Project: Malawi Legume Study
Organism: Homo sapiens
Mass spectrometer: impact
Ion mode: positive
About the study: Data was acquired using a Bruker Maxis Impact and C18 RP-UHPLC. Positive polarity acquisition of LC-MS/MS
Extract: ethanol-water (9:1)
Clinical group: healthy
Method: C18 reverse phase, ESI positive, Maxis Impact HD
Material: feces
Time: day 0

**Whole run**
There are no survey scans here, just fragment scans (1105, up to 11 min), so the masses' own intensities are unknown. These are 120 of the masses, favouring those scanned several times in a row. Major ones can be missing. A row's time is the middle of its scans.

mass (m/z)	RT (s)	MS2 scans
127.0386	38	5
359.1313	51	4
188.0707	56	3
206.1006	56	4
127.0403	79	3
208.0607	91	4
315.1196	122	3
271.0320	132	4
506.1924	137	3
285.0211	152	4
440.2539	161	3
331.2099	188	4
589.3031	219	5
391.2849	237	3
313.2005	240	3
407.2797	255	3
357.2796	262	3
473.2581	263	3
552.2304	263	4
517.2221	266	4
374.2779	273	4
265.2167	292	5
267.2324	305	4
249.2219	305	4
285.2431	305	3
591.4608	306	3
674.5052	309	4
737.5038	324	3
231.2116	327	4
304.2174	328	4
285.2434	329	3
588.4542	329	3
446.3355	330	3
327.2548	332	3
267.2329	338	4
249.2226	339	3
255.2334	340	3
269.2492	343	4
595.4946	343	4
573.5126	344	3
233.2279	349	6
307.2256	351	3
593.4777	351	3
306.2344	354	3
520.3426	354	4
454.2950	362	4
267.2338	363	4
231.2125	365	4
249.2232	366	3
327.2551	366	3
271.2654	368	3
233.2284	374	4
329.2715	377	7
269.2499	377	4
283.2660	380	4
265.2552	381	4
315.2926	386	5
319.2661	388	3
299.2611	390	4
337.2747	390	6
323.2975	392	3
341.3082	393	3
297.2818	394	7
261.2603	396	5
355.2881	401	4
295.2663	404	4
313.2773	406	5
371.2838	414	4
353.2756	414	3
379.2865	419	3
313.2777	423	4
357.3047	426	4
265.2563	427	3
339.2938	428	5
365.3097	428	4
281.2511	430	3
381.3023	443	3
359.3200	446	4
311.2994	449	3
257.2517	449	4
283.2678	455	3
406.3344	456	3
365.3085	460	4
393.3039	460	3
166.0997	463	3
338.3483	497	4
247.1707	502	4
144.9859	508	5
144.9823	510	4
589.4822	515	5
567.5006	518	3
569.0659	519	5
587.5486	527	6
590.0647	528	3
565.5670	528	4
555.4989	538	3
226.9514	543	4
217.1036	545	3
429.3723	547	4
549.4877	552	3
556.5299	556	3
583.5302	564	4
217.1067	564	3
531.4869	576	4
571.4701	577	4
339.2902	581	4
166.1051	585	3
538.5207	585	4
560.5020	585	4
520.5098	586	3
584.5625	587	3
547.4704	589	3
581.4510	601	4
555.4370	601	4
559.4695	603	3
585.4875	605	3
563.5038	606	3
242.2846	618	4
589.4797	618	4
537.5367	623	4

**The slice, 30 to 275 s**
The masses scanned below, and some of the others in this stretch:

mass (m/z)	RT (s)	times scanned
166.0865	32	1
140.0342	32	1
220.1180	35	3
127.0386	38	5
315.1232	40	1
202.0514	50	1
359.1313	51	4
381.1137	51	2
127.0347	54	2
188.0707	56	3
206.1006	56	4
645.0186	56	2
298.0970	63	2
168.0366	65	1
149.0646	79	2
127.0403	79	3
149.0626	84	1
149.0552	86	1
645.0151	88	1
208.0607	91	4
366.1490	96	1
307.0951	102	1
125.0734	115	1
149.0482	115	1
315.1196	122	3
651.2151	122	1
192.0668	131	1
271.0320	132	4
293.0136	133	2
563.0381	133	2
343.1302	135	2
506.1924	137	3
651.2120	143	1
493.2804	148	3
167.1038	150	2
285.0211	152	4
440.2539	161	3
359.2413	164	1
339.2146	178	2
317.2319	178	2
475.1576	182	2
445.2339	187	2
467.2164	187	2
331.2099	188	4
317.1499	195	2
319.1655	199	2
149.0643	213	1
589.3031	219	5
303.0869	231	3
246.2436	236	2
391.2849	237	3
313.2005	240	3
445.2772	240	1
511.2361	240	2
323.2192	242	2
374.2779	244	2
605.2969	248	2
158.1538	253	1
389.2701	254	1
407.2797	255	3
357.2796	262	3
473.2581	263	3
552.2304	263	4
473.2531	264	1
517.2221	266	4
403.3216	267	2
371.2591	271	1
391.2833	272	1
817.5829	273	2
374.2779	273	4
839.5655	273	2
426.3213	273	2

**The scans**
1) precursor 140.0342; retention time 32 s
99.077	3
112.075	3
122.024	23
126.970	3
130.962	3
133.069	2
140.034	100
Ion formula probably C6H6NO3+. Estimated probability 0.81.
Peak formulas, by exact mass: 122.024 C6H4NO2+ (loss of H2O) | 140.034 C6H6NO3+ (precursor)
Candidates for C6H5NO3 [M+H]+, with the chance of each: 1,3-oxazepine-5-carboxylic acid, O=C(O)C1=CN=COC=C1, p=11% | 2-oxo-1H-pyridine-3-carboxylic acid, O=C(O)c1ccc[nH]c1=O, p=7% | 6-hydroxynicotinate, O=C(O)c1ccc(=O)[nH]c1, p=6% | other, p=76%

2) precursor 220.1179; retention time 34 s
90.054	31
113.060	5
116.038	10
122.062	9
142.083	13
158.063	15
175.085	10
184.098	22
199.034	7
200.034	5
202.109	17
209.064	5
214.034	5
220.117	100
[M+H]+ of C9H17NO5; best candidate, uncertain: pantothenic acid, CC(C)(CO)C(O)C(=O)NCCC(=O)O.

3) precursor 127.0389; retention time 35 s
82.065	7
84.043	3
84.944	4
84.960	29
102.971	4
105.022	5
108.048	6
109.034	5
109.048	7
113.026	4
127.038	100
Ion formula probably C6H7O3+. This scan alone may not settle the call.

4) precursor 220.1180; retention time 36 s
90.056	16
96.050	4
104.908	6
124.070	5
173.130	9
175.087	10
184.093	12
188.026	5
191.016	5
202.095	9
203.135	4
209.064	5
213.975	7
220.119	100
Tentatively pantothenic acid, CC(C)(CO)C(O)C(=O)NCCC(=O)O or a related isomer (C9H17NO5, [M+H]+).

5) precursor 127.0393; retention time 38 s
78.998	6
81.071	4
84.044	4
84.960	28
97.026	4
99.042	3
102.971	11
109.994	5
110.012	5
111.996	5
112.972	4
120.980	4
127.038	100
Ion formula probably C6H7O3+. This scan alone may not settle the call.

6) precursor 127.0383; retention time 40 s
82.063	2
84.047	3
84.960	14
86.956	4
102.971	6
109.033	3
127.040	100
Reads as inorganic or metal-containing ion. This scan alone may not settle the call. Estimated probability 0.55.

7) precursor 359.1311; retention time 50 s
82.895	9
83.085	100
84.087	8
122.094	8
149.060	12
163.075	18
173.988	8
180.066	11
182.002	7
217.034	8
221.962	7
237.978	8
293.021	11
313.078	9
Ion formula probably C12H27N2O6S2+. Another ion of the same compound would help confirm this. Estimated probability 0.57.
Peak formulas, by exact mass: 83.085 C6H11+ | 149.060 C9H9O2+ | 163.075 C10H11O2+ | 180.066 C9H10NO3+ | 313.078 C11H21O6S2+ (loss of CH6N2)

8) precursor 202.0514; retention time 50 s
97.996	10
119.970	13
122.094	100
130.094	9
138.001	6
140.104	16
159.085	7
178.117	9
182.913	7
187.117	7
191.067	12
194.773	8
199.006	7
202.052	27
[M+Na]+ of C6H13NO3S; best candidate, uncertain: Cyclamate, O=S(=O)(O)NC1CCCCC1. Estimated probability 0.58.
Peak formulas, by exact mass: 122.094 C6H13NNa+ (loss of SO3) | 202.052 C6H13NNaO3S+ (precursor)
Candidates for C6H13NO3S [M+Na]+, with the chance of each: Cyclamate, O=S(=O)(O)NC1CCCCC1, p=58% | other, p=42%

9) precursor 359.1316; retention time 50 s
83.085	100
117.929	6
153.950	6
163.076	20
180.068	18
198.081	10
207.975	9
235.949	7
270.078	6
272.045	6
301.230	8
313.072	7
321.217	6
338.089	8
[2M+H]+ of C6H13NO3S; best candidate, uncertain: Cyclamate, O=S(=O)(O)NC1CCCCC1. Another ion of the same compound would help confirm this. Estimated probability 0.53.
Peak formulas, by exact mass: 83.085 C6H11+ | 163.076 C10H11O2+ | 198.081 C6H16NO4S+

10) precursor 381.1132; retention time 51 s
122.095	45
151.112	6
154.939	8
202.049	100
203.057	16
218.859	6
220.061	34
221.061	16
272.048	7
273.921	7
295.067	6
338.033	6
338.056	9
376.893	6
Appears at about the same time as scan 8, and the two masses fit one molecule, C6H13NO3S, as [M+Na]+ there and [2M+Na]+ here. [2M+Na]+ of C6H13NO3S; best candidate, uncertain: Cyclamate, O=S(=O)(O)NC1CCCCC1. Another ion of the same compound would help confirm this. Estimated probability 0.64.
Peak formulas, by exact mass: 122.095 C6H13NNa+

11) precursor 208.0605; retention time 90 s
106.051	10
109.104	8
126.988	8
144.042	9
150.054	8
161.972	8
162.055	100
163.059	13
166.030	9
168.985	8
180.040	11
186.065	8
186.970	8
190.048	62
Ion C10H10NO4+, likely [M+H]+ of C10H9NO4; structure open. Estimated probability 0.91.
Peak formulas, by exact mass: 150.054 C8H8NO2+ (loss of C2H2O2) | 162.055 C9H8NO2+ (loss of CH2O2)
Candidates for C10H9NO4 [M+H]+, with the chance of each: 2-(6-hydroxy-2-oxo-1,3-dihydroindol-3-yl)acetic acid, O=C(O)CC1C(=O)Nc2cc(O)ccc21, p=8% | 2-(7-hydroxy-2-oxo-1,3-dihydroindol-3-yl)acetic acid, O=C(O)CC1C(=O)Nc2c(O)cccc21, p=7% | 2-(5-hydroxy-2-oxo-1,3-dihydroindol-3-yl)acetic acid, O=C(O)CC1C(=O)Nc2ccc(O)cc21 (in silico), p=5% | other, p=80%

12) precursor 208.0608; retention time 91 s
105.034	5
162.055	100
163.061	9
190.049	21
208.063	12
Ion C10H10NO4+, likely [M+H]+ of C10H9NO4; structure open. Estimated probability 0.96.
Peak formulas, by exact mass: 105.034 C7H5O+ | 162.055 C9H8NO2+ (loss of CH2O2) | 208.063 C10H10NO4+ (precursor)
Candidates for C10H9NO4 [M+H]+, with the chance of each: 2-(6-hydroxy-2-oxo-1,3-dihydroindol-3-yl)acetic acid, O=C(O)CC1C(=O)Nc2cc(O)ccc21, p=8% | 2-(7-hydroxy-2-oxo-1,3-dihydroindol-3-yl)acetic acid, O=C(O)CC1C(=O)Nc2c(O)cccc21, p=7% | 2-(5-hydroxy-2-oxo-1,3-dihydroindol-3-yl)acetic acid, O=C(O)CC1C(=O)Nc2ccc(O)cc21 (in silico), p=5% | other, p=80%

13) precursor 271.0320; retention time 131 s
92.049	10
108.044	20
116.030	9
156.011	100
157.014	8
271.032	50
C9H10N4O2S2, seen as [M+H]+; assigned to sulfamethizole, Cc1nnc(NS(=O)(=O)c2ccc(N)cc2)s1. Estimated probability 0.92.
Peak formulas, by exact mass: 92.049 C6H6N+ (*c1ccc(N)cc1) | 271.032 C9H11N4O2S2+ (precursor)
Candidates for C9H10N4O2S2 [M+H]+, with the chance of each: sulfamethizole, Cc1nnc(NS(=O)(=O)c2ccc(N)cc2)s1, p=92% | other, p=8%

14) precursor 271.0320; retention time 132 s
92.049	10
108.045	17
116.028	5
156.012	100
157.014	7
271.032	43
C9H10N4O2S2, seen as [M+H]+; assigned to sulfamethizole, Cc1nnc(NS(=O)(=O)c2ccc(N)cc2)s1. Estimated probability 0.94. Likely class: Benzene and substituted derivatives.
Peak formulas, by exact mass: 92.049 C6H6N+ (*c1ccc(N)cc1) | 108.045 C6H6NO+ | 116.028 C3H6N3S+ | 156.012 C6H6NO2S+ (*S(=O)(=O)c1ccc(N)cc1) | 271.032 C9H11N4O2S2+ (precursor)
Candidates for C9H10N4O2S2 [M+H]+, with the chance of each: sulfamethizole, Cc1nnc(NS(=O)(=O)c2ccc(N)cc2)s1, p=94% | other, p=6%

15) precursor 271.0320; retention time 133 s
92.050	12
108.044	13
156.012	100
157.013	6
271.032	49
C9H10N4O2S2, seen as [M+H]+; assigned to sulfamethizole, Cc1nnc(NS(=O)(=O)c2ccc(N)cc2)s1. Estimated probability 0.94. Likely class: Benzene and substituted derivatives.
Peak formulas, by exact mass: 92.050 C6H6N+ (*c1ccc(N)cc1) | 108.044 C6H6NO+ | 156.012 C6H6NO2S+ (*S(=O)(=O)c1ccc(N)cc1) | 271.032 C9H11N4O2S2+ (precursor)
Candidates for C9H10N4O2S2 [M+H]+, with the chance of each: sulfamethizole, Cc1nnc(NS(=O)(=O)c2ccc(N)cc2)s1, p=94% | other, p=6%

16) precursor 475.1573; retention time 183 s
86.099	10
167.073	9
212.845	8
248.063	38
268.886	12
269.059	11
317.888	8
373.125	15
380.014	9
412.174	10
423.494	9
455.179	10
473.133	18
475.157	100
Ion formula probably C22H28NaO10+.

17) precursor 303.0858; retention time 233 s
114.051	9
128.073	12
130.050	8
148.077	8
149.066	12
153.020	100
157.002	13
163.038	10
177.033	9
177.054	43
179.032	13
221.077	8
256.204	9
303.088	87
Ion C16H15O6+, likely [M+H]+ of C16H14O6; structure open. Estimated probability 0.90.
Peak formulas, by exact mass: 153.020 C7H5O4+ | 303.088 C16H15O6+ (precursor)
Candidates for C16H14O6 [M+H]+, with the chance of each: COc1cc(C2CC(=O)c3c(O)cc(O)cc3O2)ccc1O, p=6% | COc1ccc(C=CC(=O)c2c(O)cc(O)cc2O)cc1O, p=5% | homoeriodictyol chalcone, COc1cc(C=CC(=O)c2c(O)cc(O)cc2O)ccc1O, p=5% | other, p=84%

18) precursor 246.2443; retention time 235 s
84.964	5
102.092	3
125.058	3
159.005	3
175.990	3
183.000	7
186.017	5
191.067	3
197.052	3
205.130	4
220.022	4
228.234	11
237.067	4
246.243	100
Composition C14H32NO2+; not identified further. This scan alone may not settle the call.

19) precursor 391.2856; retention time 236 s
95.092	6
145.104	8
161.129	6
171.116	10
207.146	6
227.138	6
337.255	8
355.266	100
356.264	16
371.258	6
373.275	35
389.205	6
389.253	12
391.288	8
Composition C24H39O4+; not identified further. Estimated probability 0.95.
Peak formulas, by exact mass: 337.255 C24H33O+ (loss of 3 H2O) | 355.266 C24H35O2+ (loss of 2 H2O) | 373.275 C24H37O3+ (loss of H2O) | 391.288 C24H39O4+ (precursor)

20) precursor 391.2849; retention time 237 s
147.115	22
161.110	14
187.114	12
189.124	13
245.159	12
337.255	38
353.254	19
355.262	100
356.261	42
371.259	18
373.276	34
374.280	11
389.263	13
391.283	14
Composition C24H39O4+; not identified further. Estimated probability 0.99.
Peak formulas, by exact mass: 187.114 C13H15O+ | 337.255 C24H33O+ (loss of 3 H2O) | 355.262 C24H35O2+ (loss of 2 H2O) | 373.276 C24H37O3+ (loss of H2O) | 391.283 C24H39O4+ (precursor)

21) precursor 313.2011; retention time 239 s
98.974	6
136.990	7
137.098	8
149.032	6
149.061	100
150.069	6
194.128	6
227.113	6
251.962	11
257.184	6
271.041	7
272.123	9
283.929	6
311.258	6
Ion formula probably C17H29O5+. This scan alone may not settle the call. Estimated probability 0.83.
Peak formulas, by exact mass: 137.098 C9H13O+ | 149.061 C9H9O2+
Candidates for C17H28O5 [M+H]+, with the chance of each: Arteether, CCOC1OC2OC3(C)CCC4C(C)CCC(C1C)C24OO3, p=18% | 7-O-methylkoninginin D, CCCCCCC(O)C1CC(OC)C2=C(O1)C(O)CCC2=O, p=3% | other, p=79%

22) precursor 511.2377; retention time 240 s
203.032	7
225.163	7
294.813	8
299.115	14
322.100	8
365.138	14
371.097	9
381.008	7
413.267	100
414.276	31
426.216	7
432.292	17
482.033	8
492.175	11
Ion C24H40NaO8S+, likely [M+Na]+ of C24H40O8S; structure open. This scan alone may not settle the call. Estimated probability 0.75.
Peak formulas, by exact mass: 203.032 C9H8NaO4+ | 365.138 C17H26NaO5S+ | 413.267 C24H38NaO4+ (loss of H2O4S)

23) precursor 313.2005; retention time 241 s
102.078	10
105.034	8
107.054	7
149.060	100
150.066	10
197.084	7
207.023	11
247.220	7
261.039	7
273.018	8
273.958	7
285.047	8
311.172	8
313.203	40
Ion formula probably C17H29O5+. This scan alone may not settle the call. Estimated probability 0.82.
Peak formulas, by exact mass: 105.034 C7H5O+ | 149.060 C9H9O2+ | 197.084 C10H13O4+ | 313.203 C17H29O5+ (precursor)
Candidates for C17H28O5 [M+H]+, with the chance of each: Arteether, CCOC1OC2OC3(C)CCC4C(C)CCC(C1C)C24OO3, p=18% | 7-O-methylkoninginin D, CCCCCCC(O)C1CC(OC)C2=C(O1)C(O)CCC2=O, p=3% | other, p=79%

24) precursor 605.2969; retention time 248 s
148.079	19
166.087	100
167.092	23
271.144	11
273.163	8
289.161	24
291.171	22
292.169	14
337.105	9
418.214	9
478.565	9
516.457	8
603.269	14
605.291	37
Ion C33H41N4O7+, likely [M+H]+ of C33H40N4O7; structure open. This scan alone may not settle the call. Estimated probability 0.84.
Peak formulas, by exact mass: 166.087 C9H12NO2+ | 289.161 C21H21O+ | 418.214 C25H28N3O3+

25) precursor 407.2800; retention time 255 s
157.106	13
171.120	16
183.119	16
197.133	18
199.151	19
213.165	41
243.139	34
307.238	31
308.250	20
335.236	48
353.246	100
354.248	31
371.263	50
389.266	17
Composition C24H39O5+; not identified further. Estimated probability 1.00.
Peak formulas, by exact mass: 183.119 C14H15+ | 197.133 C15H17+ | 199.151 C15H19+ | 213.165 C16H21+ | 335.236 C24H31O+ | 353.246 C24H33O2+ (loss of 3 H2O) | 371.263 C24H35O3+ (loss of 2 H2O)

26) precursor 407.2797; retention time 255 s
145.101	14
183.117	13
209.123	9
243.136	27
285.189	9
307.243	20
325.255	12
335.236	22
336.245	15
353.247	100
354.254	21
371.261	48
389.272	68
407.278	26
[M+H]+ of C24H38O5; best candidate, uncertain: 3-alpha-7-beta-12-keto, CC(CCC(=O)O)C1CCC2C3C(O)CC4CC(O)CCC4(C)C3CC(=O)C12C. Estimated probability 0.55. Likely class: Steroids and steroid derivatives.
Peak formulas, by exact mass: 145.101 C11H13+ | 183.117 C14H15+ | 307.243 C23H31+ | 325.255 C23H33O+ | 335.236 C24H31O+ | 353.247 C24H33O2+ (loss of 3 H2O) | 371.261 C24H35O3+ (loss of 2 H2O) | 389.272 C24H37O4+ (loss of H2O) | 407.278 C24H39O5+ (precursor)
Candidates for C24H38O5 [M+H]+, with the chance of each: 3-alpha-7-beta-12-keto, CC(CCC(=O)O)C1CCC2C3C(O)CC4CC(O)CCC4(C)C3CC(=O)C12C, p=55% | 3alpha,12beta-Dihydroxy-11-oxo-5beta-cholan-24-oic Acid, CC(CCC(=O)O)C1CCC2C3CCC4CC(O)CCC4(C)C3C(=O)C(O)C12C, p=5% | CC(CCC(=O)O)C1CC(=O)C2C3CCC4CC(O)CCC4(C)C3CC(O)C12C, p=4% | other, p=36%

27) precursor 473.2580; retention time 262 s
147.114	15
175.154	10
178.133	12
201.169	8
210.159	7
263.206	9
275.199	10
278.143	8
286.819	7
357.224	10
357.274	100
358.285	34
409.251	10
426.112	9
Ion formula probably C24H41O7S+. Much of the strong signal is not assigned to this ion.

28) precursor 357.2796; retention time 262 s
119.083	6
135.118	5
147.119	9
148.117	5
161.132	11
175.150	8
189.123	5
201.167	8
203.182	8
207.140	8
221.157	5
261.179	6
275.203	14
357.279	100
Composition C24H37O2+; not identified further. May be an in-source fragment. Estimated probability 0.91.
Peak formulas, by exact mass: 135.118 C10H15+ | 147.119 C11H15+ | 161.132 C12H17+ | 175.150 C13H19+ | 201.167 C15H21+ | 203.182 C15H23+ | 207.140 C13H19O2+ | 221.157 C14H21O2+ | 275.203 C18H27O2+ (loss of C6H10) | 357.279 C24H37O2+ (precursor)

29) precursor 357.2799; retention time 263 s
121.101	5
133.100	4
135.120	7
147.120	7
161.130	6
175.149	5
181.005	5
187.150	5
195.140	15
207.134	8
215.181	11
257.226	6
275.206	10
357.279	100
Composition C24H37O2+; not identified further. May be an in-source fragment. Estimated probability 0.95.
Peak formulas, by exact mass: 121.101 C9H13+ | 175.149 C13H19+ | 187.150 C14H19+ | 195.140 C12H19O2+ | 215.181 C16H23+ | 257.226 C19H29+ | 275.206 C18H27O2+ (loss of C6H10) | 357.279 C24H37O2+ (precursor)

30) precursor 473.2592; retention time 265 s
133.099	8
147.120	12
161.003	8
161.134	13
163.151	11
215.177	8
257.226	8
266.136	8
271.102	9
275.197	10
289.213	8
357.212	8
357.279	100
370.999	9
Ion formula probably C24H41O7S+.

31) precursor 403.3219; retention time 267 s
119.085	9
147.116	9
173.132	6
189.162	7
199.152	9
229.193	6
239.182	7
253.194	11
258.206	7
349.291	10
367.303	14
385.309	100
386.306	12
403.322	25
Composition C26H43O3+; not identified further. Estimated probability 0.96.
Peak formulas, by exact mass: 119.085 C9H11+ | 349.291 C26H37+ (loss of 3 H2O) | 367.303 C26H39O+ (loss of 2 H2O) | 385.309 C26H41O2+ (loss of H2O) | 403.322 C26H43O3+ (precursor)
Candidates, with the chance of each: Obeticholic acid, CCC1C(O)C2C3CCC(C(C)CCC(=O)O)C3(C)CCC2C2(C)CCC(O)CC12 as [M+H-H2O]+, p=7% | CC(CCCC(C)(C)O)C1CCC2C(=CC=C3CC(O)CCC3=O)CCCC21C as [M+H]+, p=5% | other, p=88%

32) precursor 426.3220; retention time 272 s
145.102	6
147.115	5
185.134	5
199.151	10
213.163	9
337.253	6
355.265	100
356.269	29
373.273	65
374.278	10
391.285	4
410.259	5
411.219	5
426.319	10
[M+NH4]+ of C24H40O5: cholic acid, CC(CCC(=O)O)C1CCC2C3C(O)CC4CC(O)CCC4(C)C3CC(O)C12C, or an isomer much like it. Estimated probability 0.96. Likely class: Steroids and steroid derivatives.
Peak formulas, by exact mass: 145.102 C11H13+ | 185.134 C14H17+ | 199.151 C15H19+ | 213.163 C16H21+ | 337.253 C24H33O+ | 355.265 C24H35O2+ | 373.273 C24H37O3+ (loss of 2 H2O + NH3) | 391.285 C24H39O4+ (loss of H2O + NH3) | 426.319 C24H44NO5+ (precursor)
Candidates for C24H40O5 [M+NH4]+, with the chance of each: cholic acid, CC(CCC(=O)O)C1CCC2C3C(O)CC4CC(O)CCC4(C)C3CC(O)C12C, p=44% | Muricholic acid, CC(CCC(=O)O)C1CCC2C3C(O)C(O)C4CC(O)CCC4(C)C3CCC12C, p=10% | CC(CCC(=O)O)C1C(O)CC2C3C(O)CC4CCCCC4(C)C3CC(O)C21C, p=7% | CC(CCC(=O)O)C1CC(O)C2C3CCC4CC(O)CCC4(C)C3C(O)CC12C, p=5% | 1,3,12-Trihydroxycholan-24-oic acid, CC(CCC(=O)O)C1CCC2C3CCC4CC(O)CC(O)C4(C)C3CC(O)C12C, p=4% | other, p=30%

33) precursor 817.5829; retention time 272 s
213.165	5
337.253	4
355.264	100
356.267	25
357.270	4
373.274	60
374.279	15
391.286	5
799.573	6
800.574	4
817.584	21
Appears at about the same time as scan 32, and the two masses fit one molecule, C24H40O5, as [M+NH4]+ there and [2M+H]+ here. The ion is then C48H81O10+.
Peak formulas, by exact mass: 213.165 C16H21+ | 337.253 C24H33O+ | 355.264 C24H35O2+ | 373.274 C24H37O3+ | 391.286 C24H39O4+ | 799.573 C48H79O9+ (loss of H2O) | 817.584 C48H81O10+ (precursor)

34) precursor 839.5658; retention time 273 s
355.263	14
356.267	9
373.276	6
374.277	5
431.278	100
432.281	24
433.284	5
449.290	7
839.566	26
Elutes with scan 32, and the two masses fit one molecule, C24H40O5, as [M+NH4]+ there and [2M+Na]+ here. So this ion is probably C48H80NaO10+.

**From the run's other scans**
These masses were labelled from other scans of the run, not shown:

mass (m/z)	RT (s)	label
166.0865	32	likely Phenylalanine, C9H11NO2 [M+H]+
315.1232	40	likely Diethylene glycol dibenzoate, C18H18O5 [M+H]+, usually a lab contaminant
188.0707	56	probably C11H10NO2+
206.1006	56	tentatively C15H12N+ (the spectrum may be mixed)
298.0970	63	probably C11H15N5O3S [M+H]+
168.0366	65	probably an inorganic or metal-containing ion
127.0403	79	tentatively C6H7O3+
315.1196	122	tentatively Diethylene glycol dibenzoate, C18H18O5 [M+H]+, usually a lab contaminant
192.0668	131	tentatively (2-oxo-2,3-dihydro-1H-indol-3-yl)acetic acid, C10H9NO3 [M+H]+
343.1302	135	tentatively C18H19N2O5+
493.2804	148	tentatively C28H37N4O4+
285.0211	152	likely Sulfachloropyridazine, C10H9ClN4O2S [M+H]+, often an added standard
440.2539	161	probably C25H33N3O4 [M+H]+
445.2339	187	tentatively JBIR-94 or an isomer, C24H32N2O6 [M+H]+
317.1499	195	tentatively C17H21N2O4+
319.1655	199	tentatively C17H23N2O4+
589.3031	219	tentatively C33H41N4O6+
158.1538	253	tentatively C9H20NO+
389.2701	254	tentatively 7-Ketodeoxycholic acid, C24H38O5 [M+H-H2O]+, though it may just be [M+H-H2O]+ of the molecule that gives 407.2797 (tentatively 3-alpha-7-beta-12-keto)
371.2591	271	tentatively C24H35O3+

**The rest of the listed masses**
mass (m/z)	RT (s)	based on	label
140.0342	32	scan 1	tentatively C6H6NO3+
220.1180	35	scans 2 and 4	tentatively pantothenic acid, C9H17NO5 [M+H]+
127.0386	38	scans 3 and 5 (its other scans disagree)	tentatively C6H7O3+
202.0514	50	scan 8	tentatively Cyclamate, C6H13NO3S [M+Na]+
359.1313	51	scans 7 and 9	tentatively Cyclamate, C6H13NO3S [2M+H]+
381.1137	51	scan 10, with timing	probably [2M+Na]+ of the molecule that gives 202.0514 (tentatively Cyclamate)
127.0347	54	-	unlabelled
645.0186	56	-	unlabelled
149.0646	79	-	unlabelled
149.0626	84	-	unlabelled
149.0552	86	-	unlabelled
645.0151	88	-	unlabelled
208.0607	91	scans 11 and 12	probably C10H9NO4 [M+H]+
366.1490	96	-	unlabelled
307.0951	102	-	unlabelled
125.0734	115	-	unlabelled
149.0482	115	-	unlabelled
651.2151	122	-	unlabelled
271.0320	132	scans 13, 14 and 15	sulfamethizole, C9H10N4O2S2 [M+H]+, often an added standard
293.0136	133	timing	probably [M+Na]+ of the molecule that gives 271.0320 (sulfamethizole), often an added standard
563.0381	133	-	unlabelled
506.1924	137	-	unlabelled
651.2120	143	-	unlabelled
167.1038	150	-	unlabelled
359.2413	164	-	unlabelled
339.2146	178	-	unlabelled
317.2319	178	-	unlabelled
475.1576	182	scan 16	tentatively C22H28NaO10+
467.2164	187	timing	probably [M+Na]+ of the molecule that gives 445.2339 (tentatively JBIR-94 or an isomer)
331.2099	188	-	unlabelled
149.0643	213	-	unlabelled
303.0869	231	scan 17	probably C16H14O6 [M+H]+
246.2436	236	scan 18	probably C14H32NO2+
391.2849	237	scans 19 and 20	C24H39O4+
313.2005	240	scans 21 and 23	tentatively C17H29O5+
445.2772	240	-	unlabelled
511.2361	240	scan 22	probably C24H40O8S [M+Na]+
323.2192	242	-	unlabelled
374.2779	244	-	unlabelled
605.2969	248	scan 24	probably C33H40N4O7 [M+H]+
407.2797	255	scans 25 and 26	tentatively 3-alpha-7-beta-12-keto, C24H38O5 [M+H]+
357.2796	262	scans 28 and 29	C24H37O2+
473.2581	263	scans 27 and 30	tentatively C24H41O7S+ (the spectrum may be mixed)
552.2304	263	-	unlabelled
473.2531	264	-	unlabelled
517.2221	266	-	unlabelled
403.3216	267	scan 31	C26H43O3+
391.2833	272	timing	probably [M+H-H2O]+ of the molecule that gives 426.3213 (cholic acid or an isomer)
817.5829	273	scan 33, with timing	probably [2M+H]+ of the molecule that gives 426.3213 (cholic acid or an isomer)
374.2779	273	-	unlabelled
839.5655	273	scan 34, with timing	probably [2M+Na]+ of the molecule that gives 426.3213 (cholic acid or an isomer)
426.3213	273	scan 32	cholic acid or an isomer, C24H40O5 [M+NH4]+

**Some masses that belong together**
- At 50 s, 2 masses probably come from one molecule, tentatively Cyclamate (C6H13NO3S): 202.0514 [M+Na]+ and 381.1137 [2M+Na]+.
- At 132 s, 2 masses probably come from one molecule, sulfamethizole (C9H10N4O2S2), often an added standard: 271.0320 [M+H]+ and 293.0136 [M+Na]+.
- At 187 s, 2 masses probably come from one molecule, tentatively JBIR-94 or an isomer (C24H32N2O6): 445.2339 [M+H]+ and 467.2164 [M+Na]+.
- At 273 s, 4 masses probably come from one molecule, cholic acid or an isomer (C24H40O5): 426.3213 [M+NH4]+, 391.2833 [M+H-H2O]+, 817.5829 [2M+H]+ and 839.5655 [2M+Na]+.